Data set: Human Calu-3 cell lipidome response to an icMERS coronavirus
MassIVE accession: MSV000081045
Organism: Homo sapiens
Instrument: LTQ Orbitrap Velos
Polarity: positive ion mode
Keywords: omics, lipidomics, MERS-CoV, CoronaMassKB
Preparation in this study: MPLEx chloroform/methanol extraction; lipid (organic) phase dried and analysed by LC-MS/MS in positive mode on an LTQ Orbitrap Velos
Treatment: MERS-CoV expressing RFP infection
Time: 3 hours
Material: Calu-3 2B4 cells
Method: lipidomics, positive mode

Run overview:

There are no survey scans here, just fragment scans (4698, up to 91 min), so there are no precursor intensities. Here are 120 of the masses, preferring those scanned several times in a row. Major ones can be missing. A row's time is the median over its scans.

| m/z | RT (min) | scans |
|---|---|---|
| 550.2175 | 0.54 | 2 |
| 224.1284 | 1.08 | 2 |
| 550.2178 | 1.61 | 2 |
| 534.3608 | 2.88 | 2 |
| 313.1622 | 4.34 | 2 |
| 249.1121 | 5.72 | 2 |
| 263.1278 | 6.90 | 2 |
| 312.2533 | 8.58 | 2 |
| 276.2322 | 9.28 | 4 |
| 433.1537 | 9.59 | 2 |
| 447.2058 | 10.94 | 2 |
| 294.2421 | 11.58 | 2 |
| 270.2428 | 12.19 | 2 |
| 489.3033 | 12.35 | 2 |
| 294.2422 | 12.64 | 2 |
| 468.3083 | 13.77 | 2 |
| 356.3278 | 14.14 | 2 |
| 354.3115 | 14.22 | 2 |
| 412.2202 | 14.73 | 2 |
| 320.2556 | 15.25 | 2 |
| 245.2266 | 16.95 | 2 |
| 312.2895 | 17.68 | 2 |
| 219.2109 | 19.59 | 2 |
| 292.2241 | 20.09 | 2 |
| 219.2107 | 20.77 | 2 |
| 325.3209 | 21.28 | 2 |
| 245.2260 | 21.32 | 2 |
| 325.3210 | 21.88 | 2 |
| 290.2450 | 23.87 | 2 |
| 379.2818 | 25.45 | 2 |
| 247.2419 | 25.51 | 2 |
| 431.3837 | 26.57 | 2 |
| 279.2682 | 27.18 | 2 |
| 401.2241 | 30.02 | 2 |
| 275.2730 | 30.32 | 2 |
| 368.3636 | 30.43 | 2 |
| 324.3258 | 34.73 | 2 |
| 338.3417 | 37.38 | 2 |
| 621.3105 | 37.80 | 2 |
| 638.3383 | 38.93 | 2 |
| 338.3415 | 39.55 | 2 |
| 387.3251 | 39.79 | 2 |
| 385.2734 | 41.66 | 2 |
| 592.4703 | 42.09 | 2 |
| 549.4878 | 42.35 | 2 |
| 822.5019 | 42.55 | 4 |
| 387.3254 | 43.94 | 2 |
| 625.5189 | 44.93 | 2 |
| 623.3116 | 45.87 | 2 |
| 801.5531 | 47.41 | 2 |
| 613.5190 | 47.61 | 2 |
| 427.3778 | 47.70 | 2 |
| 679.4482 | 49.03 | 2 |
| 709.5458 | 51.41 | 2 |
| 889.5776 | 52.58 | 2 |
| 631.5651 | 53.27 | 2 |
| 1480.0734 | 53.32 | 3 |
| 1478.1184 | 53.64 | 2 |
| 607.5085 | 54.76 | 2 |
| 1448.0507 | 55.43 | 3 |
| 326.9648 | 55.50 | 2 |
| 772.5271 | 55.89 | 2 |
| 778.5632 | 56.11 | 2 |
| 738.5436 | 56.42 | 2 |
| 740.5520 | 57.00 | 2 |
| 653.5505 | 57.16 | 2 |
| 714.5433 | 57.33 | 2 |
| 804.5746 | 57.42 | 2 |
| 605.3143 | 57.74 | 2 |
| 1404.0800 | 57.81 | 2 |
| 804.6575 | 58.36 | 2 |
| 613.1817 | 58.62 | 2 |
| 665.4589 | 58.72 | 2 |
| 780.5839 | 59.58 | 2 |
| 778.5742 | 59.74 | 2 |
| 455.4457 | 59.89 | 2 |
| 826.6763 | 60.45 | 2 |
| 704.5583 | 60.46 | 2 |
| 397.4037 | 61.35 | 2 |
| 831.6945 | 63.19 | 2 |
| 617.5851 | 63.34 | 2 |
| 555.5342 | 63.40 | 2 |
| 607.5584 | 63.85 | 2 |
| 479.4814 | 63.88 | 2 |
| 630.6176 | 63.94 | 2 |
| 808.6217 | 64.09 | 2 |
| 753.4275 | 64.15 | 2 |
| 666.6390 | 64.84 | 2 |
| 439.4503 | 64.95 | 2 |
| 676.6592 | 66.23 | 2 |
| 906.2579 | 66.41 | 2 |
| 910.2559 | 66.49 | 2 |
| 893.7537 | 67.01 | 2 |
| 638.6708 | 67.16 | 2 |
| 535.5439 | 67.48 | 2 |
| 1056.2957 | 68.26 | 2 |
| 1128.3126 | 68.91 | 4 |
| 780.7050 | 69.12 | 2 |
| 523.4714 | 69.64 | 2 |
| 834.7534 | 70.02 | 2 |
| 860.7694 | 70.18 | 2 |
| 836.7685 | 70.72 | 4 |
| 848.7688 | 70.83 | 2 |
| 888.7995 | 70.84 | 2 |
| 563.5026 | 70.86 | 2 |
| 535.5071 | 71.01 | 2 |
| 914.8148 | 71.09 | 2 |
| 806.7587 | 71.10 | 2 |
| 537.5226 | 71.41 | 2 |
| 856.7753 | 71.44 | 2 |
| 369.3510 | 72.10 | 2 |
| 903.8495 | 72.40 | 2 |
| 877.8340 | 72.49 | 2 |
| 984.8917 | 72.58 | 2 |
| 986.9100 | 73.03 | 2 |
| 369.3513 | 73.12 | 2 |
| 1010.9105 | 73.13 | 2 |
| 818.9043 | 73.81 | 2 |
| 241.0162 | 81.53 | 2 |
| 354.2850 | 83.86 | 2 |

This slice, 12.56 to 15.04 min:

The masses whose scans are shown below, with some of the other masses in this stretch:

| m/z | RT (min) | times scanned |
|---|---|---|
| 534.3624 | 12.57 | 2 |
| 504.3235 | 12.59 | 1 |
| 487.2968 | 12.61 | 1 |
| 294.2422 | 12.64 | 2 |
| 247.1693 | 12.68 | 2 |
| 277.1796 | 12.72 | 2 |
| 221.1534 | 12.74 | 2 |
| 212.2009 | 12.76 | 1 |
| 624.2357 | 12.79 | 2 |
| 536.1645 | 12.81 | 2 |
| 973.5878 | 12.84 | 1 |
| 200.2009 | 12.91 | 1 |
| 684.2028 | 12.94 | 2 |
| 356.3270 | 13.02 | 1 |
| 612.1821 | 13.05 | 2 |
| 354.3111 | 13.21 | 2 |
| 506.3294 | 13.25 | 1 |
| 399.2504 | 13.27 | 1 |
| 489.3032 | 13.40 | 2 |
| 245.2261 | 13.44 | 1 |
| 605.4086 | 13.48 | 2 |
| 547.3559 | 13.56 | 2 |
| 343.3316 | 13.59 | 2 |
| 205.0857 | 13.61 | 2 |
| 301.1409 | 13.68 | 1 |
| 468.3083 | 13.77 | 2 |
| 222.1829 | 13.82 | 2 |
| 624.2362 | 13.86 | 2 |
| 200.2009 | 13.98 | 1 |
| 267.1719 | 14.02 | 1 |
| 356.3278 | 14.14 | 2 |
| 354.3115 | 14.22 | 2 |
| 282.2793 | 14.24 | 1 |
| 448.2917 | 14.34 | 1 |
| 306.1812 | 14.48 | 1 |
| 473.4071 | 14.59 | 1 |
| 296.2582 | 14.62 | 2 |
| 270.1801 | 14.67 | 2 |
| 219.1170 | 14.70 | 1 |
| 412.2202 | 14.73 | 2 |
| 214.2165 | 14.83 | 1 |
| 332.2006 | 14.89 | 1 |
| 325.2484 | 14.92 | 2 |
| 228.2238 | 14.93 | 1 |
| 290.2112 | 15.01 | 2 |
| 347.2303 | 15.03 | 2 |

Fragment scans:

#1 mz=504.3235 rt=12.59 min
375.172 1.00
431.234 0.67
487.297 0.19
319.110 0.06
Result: Ion formula probably C29H47NO4P+. Confidence 0.59.
Annotated peaks:
319.110 C17H20O4P+
375.172 C21H28O4P+
431.234 C25H36O4P+ (C4H11N lost)
487.297 C29H44O4P+ (NH3 lost)
Chance of each structure for C29H43O4P [M+NH4]+:
CC(C)(C)c1cc2c(c(C(C)(C)C)c1)OP(=O)(O)Oc1c(cc(C(C)(C)C)cc1C(C)(C)C)C2: 47%
something else: 53%

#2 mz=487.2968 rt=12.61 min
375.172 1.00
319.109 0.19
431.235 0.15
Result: [M+H]+ of C29H43O4P; best candidate, uncertain: CC(C)(C)c1cc2c(c(C(C)(C)C)c1)OP(=O)(O)Oc1c(cc(C(C)(C)C)cc1C(C)(C)C)C2. Confidence 0.54. Likely class: Organic phosphoric acids and derivatives.
Annotated peaks:
319.109 C17H20O4P+
375.172 C21H28O4P+
431.235 C25H36O4P+ (C4H8 lost)
Chance of each structure for C29H43O4P [M+H]+:
CC(C)(C)c1cc2c(c(C(C)(C)C)c1)OP(=O)(O)Oc1c(cc(C(C)(C)C)cc1C(C)(C)C)C2: 54%
CC(C)(C)c1ccc2c(C(C)(C)C)c1Cc1c(C(C)(C)C)ccc(c1C(C)(C)C)OP(=O)(O)O2: 4%
COP1(=O)Oc2c(cc(C(C)(C)C)cc2C(C)(C)C)-c2cc(C(C)(C)C)cc(C(C)(C)C)c2O1: 4%
CC(C)(C)c1cc2c(c(C(C)(C)C)c1)Cc1c(cc(C(C)(C)C)cc1C(C)(C)C)OP(=O)(O)O2: 4%
something else: 34%

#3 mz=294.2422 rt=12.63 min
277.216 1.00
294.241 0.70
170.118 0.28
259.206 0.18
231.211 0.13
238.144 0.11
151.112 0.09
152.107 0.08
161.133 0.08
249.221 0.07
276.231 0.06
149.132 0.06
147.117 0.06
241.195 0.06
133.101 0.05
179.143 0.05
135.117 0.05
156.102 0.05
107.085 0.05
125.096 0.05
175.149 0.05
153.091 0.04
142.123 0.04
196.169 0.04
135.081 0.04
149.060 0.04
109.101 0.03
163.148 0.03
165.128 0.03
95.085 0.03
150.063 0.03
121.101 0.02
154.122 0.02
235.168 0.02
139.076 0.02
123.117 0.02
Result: Ion formula C18H32NO2+; adduct and structure open. Confidence 1.00.
Annotated peaks:
107.085 C8H11+
125.096 C8H13O+
133.101 C10H13+
135.081 C9H11O+
135.117 C10H15+
142.123 C8H16NO+
147.117 C11H15+
149.132 C11H17+
151.112 C10H15O+
152.107 C9H14NO+
153.091 C9H13O2+
156.102 C8H14NO2+
161.133 C12H17+
170.118 C9H16NO2+
175.149 C13H19+
179.143 C12H19O+
196.169 C12H22NO+ (C6H10O lost)
231.211 C17H27+ (CH5NO2 lost)
241.195 C18H25+ (2 H2O + NH3 lost)
249.221 C17H29O+ (CH3NO lost)
259.206 C18H27O+ (H2O + NH3 lost)
276.231 C18H30NO+ (H2O lost)
277.216 C18H29O2+ (NH3 lost)
294.241 C18H32NO2+ (precursor)

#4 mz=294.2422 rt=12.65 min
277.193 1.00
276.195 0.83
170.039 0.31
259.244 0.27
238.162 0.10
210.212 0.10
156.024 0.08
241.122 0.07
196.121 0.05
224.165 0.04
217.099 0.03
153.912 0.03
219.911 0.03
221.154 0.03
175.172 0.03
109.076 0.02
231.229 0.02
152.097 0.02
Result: Ion formula probably C18H32NO2+. Some main peaks are unassigned, so the spectrum may be mixed.

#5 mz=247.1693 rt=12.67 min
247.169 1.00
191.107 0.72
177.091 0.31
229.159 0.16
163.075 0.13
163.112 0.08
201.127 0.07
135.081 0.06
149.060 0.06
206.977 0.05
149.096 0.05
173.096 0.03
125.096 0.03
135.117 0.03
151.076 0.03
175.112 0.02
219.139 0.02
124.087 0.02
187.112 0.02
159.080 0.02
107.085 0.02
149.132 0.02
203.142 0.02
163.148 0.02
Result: Ion formula C16H23O2+; adduct and structure open. Confidence 1.00.
Annotated peaks:
125.096 C8H13O+
135.081 C9H11O+
149.060 C9H9O2+ (C7H14 lost)
149.096 C10H13O+ (C6H10O lost)
163.075 C10H11O2+ (C6H12 lost)
163.112 C11H15O+ (C5H8O lost)
173.096 C12H13O+ (C4H10O lost)
177.091 C11H13O2+ (C5H10 lost)
191.107 C12H15O2+ (C4H8 lost)
201.127 C14H17O+ (C2H6O lost)
229.159 C16H21O+ (H2O lost)
247.169 C16H23O2+ (precursor)
Chance of each structure for C16H22O2 [M+H]+:
3-(4-ethoxyphenyl)-2,2-diethylcyclobutan-1-one, CCOc1ccc(C2CC(=O)C2(CC)CC)cc1: 10%
something else: 90%

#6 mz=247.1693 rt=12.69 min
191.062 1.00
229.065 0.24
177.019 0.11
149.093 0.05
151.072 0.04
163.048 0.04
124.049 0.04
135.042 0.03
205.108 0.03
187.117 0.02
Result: Ion formula C16H23O2+; adduct and structure open. This scan alone may not settle the call. Some main peaks are unassigned, so the spectrum may be mixed.

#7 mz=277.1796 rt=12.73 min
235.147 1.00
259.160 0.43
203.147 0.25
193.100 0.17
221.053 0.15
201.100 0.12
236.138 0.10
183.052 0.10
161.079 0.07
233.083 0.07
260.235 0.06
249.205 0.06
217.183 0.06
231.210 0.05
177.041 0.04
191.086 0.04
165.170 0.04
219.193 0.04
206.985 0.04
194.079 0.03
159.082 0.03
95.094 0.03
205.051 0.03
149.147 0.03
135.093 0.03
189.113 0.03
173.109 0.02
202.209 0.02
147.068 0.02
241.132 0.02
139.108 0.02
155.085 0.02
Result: Ion formula C17H25O3+; adduct and structure open. This scan alone may not settle the call. Some main peaks are unassigned, so the spectrum may be mixed.

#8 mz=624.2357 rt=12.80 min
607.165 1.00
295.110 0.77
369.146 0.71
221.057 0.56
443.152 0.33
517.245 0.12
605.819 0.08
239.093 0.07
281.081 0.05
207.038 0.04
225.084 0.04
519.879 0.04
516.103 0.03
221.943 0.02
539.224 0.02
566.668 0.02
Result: Likely siloxane background ion. This scan alone may not settle the call. Confidence 0.93.

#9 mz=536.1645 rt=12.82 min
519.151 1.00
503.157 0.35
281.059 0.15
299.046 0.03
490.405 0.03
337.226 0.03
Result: Likely siloxane background ion. This scan alone may not settle the call. Confidence 0.93.

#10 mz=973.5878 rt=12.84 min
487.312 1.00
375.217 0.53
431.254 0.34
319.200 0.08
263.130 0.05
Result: C58H87O8P2+; most likely C29H43O4P as [2M+H]+. No structure assigned. This ion alone may not settle the call. Confidence 0.80.
Annotated peaks:
375.217 C22H31O5+

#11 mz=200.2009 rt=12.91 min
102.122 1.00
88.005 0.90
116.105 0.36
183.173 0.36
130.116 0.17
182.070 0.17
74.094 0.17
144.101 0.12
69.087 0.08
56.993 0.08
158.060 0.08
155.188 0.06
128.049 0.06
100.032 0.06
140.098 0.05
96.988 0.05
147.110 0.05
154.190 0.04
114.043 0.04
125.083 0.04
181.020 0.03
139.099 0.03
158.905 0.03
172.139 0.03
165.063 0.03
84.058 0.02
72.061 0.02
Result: Ion formula probably C12H26NO+.

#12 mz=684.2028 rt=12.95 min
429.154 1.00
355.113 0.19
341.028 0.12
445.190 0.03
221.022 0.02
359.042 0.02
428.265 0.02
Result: Likely siloxane background ion. This scan alone may not settle the call. Confidence 0.93.

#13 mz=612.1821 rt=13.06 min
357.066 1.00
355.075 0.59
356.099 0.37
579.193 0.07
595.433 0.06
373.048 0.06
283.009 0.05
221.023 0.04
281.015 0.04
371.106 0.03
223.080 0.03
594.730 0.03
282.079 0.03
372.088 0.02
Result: Likely siloxane background ion. This scan alone may not settle the call. Confidence 0.93.

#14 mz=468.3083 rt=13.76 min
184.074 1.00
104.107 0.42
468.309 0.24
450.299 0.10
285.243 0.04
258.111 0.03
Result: Lipid: LPC 14:0 (C22H46NO7P, [M+H]+). Branching and the place of the chain on the backbone are not determined.
Annotated peaks:
104.107 C5H14NO+
184.074 C5H15NO4P+
450.299 C22H45NO6P+ (H2O lost)
468.309 C22H47NO7P+ (precursor)

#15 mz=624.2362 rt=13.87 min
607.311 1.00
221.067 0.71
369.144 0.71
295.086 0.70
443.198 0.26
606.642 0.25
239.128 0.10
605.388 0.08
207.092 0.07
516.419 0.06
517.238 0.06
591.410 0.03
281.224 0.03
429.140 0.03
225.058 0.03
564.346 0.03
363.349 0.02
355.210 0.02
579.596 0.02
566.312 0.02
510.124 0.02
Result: Likely siloxane background ion. This scan alone may not settle the call. Confidence 0.93.

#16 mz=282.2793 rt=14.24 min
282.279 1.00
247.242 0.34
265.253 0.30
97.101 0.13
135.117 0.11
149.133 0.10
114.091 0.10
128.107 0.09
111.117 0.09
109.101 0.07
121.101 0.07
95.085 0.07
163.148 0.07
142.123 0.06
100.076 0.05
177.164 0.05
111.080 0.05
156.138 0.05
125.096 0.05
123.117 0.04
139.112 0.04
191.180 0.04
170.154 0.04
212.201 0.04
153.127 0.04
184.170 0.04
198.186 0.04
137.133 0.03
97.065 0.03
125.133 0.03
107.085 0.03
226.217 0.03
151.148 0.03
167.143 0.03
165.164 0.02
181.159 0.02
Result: C18H35NO, seen as [M+H]+: FA 18:1 amide.
Annotated peaks:
95.085 C7H11+
97.065 C6H9O+
97.101 C7H13+
100.076 C5H10NO+
107.085 C8H11+
109.101 C8H13+
111.080 C7H11O+
111.117 C8H15+
114.091 C6H12NO+
121.101 C9H13+
123.117 C9H15+
125.096 C8H13O+
125.133 C9H17+
128.107 C7H14NO+
135.117 C10H15+
137.133 C10H17+
139.112 C9H15O+
142.123 C8H16NO+
149.133 C11H17+
151.148 C11H19+
153.127 C10H17O+
156.138 C9H18NO+
165.164 C12H21+
167.143 C11H19O+
170.154 C10H20NO+
181.159 C12H21O+
184.170 C11H22NO+ (C7H14 lost)
198.186 C12H24NO+ (C6H12 lost)
212.201 C13H26NO+ (C5H10 lost)
226.217 C14H28NO+ (C4H8 lost)
247.242 C18H31+ (H2O + NH3 lost)
265.253 C18H33O+ (NH3 lost)
282.279 C18H36NO+ (precursor)

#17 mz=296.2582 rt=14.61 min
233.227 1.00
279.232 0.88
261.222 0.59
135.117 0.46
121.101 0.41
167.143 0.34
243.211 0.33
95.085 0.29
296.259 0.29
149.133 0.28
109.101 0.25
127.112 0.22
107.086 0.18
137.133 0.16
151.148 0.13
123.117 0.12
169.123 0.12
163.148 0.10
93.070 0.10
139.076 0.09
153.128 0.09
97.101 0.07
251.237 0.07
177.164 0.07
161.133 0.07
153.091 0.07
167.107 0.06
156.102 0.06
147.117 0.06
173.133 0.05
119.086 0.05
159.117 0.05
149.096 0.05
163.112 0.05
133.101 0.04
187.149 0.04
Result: Ion formula C18H34NO2+; adduct and structure open. Confidence 1.00.
Annotated peaks:
93.070 C7H9+
95.085 C7H11+
97.101 C7H13+
107.086 C8H11+
109.101 C8H13+
119.086 C9H11+
121.101 C9H13+
123.117 C9H15+
127.112 C8H15O+
133.101 C10H13+
135.117 C10H15+
137.133 C10H17+
139.076 C8H11O2+
147.117 C11H15+
149.096 C10H13O+
149.133 C11H17+
151.148 C11H19+
153.091 C9H13O2+
153.128 C10H17O+
156.102 C8H14NO2+
159.117 C12H15+
161.133 C12H17+
163.148 C12H19+
167.107 C10H15O2+
167.143 C11H19O+
169.123 C10H17O2+
177.164 C13H21+
233.227 C17H29+ (CH5NO2 lost)
243.211 C18H27+ (2 H2O + NH3 lost)
251.237 C17H31O+ (CH3NO lost)
261.222 C18H29O+ (H2O + NH3 lost)
279.232 C18H31O2+ (NH3 lost)
296.259 C18H34NO2+ (precursor)

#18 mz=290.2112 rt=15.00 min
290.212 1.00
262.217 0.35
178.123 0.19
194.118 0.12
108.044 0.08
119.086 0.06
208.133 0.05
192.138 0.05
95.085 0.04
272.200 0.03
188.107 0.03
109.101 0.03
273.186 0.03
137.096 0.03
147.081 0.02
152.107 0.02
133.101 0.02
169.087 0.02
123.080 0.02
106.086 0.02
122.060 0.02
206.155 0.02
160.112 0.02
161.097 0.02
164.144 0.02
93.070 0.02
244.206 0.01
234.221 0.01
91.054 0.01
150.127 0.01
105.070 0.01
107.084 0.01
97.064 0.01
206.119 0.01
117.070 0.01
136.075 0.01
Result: Ion formula C18H28NO2+; adduct and structure open. Confidence 0.96.
Annotated peaks:
93.070 C7H9+
95.085 C7H11+
106.086 C4H12NO2+
108.044 C6H6NO+
109.101 C8H13+
119.086 C9H11+
122.060 C7H8NO+
123.080 C8H11O+
133.101 C10H13+
137.096 C9H13O+
147.081 C10H11O+
152.107 C9H14NO+
160.112 C11H14N+
161.097 C11H13O+
164.144 C11H18N+
178.123 C11H16NO+
188.107 C12H14NO+
192.138 C12H18NO+ (C6H10O lost)
194.118 C11H16NO2+ (C7H12 lost)
206.155 C13H20NO+ (C5H8O lost)
208.133 C12H18NO2+ (C6H10 lost)
234.221 C16H28N+ (C2O2 lost)
244.206 C17H26N+ (CH2O2 lost)
262.217 C17H28NO+ (CO lost)
272.200 C18H26NO+ (H2O lost)
273.186 C18H25O2+ (NH3 lost)
290.212 C18H28NO2+ (precursor)

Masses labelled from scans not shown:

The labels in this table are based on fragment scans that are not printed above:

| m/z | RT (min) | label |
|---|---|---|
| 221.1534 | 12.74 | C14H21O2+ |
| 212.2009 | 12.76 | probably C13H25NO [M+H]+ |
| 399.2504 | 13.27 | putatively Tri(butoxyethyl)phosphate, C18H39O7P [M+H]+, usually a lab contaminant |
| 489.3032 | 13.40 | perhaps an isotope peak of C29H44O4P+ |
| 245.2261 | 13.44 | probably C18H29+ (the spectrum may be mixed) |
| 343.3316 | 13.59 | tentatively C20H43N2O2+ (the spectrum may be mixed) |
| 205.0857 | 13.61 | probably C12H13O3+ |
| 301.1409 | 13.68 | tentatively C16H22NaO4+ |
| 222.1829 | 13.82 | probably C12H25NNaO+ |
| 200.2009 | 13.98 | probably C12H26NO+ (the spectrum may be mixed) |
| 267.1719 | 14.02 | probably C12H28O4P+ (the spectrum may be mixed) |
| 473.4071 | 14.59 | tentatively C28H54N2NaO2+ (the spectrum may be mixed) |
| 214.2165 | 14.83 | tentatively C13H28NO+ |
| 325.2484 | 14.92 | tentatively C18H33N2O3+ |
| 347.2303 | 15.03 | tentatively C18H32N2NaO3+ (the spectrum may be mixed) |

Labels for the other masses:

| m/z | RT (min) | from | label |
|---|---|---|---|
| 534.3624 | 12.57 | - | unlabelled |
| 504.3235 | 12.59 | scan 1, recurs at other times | tentatively C29H47NO4P+ (perhaps background, or a peak's tail) |
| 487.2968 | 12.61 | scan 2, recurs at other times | tentatively CC(C)(C)c1cc2c(c(C(C)(C)C)c1)OP(=O)(O)Oc1c(cc(C(C)(C)C)cc1C(C)(C)C)C2, C29H43O4P [M+H]+, usually a lab contaminant (perhaps background, or a peak's tail) |
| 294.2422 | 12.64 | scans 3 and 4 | C18H32NO2+ |
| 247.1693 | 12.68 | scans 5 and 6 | C16H23O2+ |
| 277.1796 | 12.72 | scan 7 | probably C17H25O3+ (the spectrum may be mixed) |
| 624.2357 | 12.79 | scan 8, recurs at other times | probably a siloxane background ion (perhaps background, or a peak's tail) |
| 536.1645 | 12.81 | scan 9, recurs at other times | probably a siloxane background ion (perhaps background, or a peak's tail) |
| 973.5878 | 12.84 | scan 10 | probably C29H43O4P [2M+H]+ |
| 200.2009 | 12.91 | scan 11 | tentatively C12H26NO+ |
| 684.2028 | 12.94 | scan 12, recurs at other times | probably a siloxane background ion (perhaps background, or a peak's tail) |
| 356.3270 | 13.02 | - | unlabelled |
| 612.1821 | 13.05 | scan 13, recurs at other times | probably a siloxane background ion (perhaps background, or a peak's tail) |
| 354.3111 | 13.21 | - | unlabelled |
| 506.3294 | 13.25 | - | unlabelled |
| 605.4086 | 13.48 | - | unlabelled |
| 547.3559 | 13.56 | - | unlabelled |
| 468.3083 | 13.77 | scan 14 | LPC 14:0, C22H46NO7P [M+H]+ |
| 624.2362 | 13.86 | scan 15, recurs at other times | probably a siloxane background ion (perhaps background, or a peak's tail) |
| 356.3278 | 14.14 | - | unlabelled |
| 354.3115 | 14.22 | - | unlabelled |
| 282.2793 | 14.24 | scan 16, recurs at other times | putatively FA 18:1 amide, C18H35NO [M+H]+, usually a lab contaminant (perhaps background, or a peak's tail) |
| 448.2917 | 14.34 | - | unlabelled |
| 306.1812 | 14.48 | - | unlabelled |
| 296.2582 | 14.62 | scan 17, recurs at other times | C18H34NO2+ (perhaps background, or a peak's tail) |
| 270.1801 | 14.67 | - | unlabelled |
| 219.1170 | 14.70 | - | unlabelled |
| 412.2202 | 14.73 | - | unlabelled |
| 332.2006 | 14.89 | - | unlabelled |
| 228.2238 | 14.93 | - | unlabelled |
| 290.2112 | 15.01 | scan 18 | C18H28NO2+ |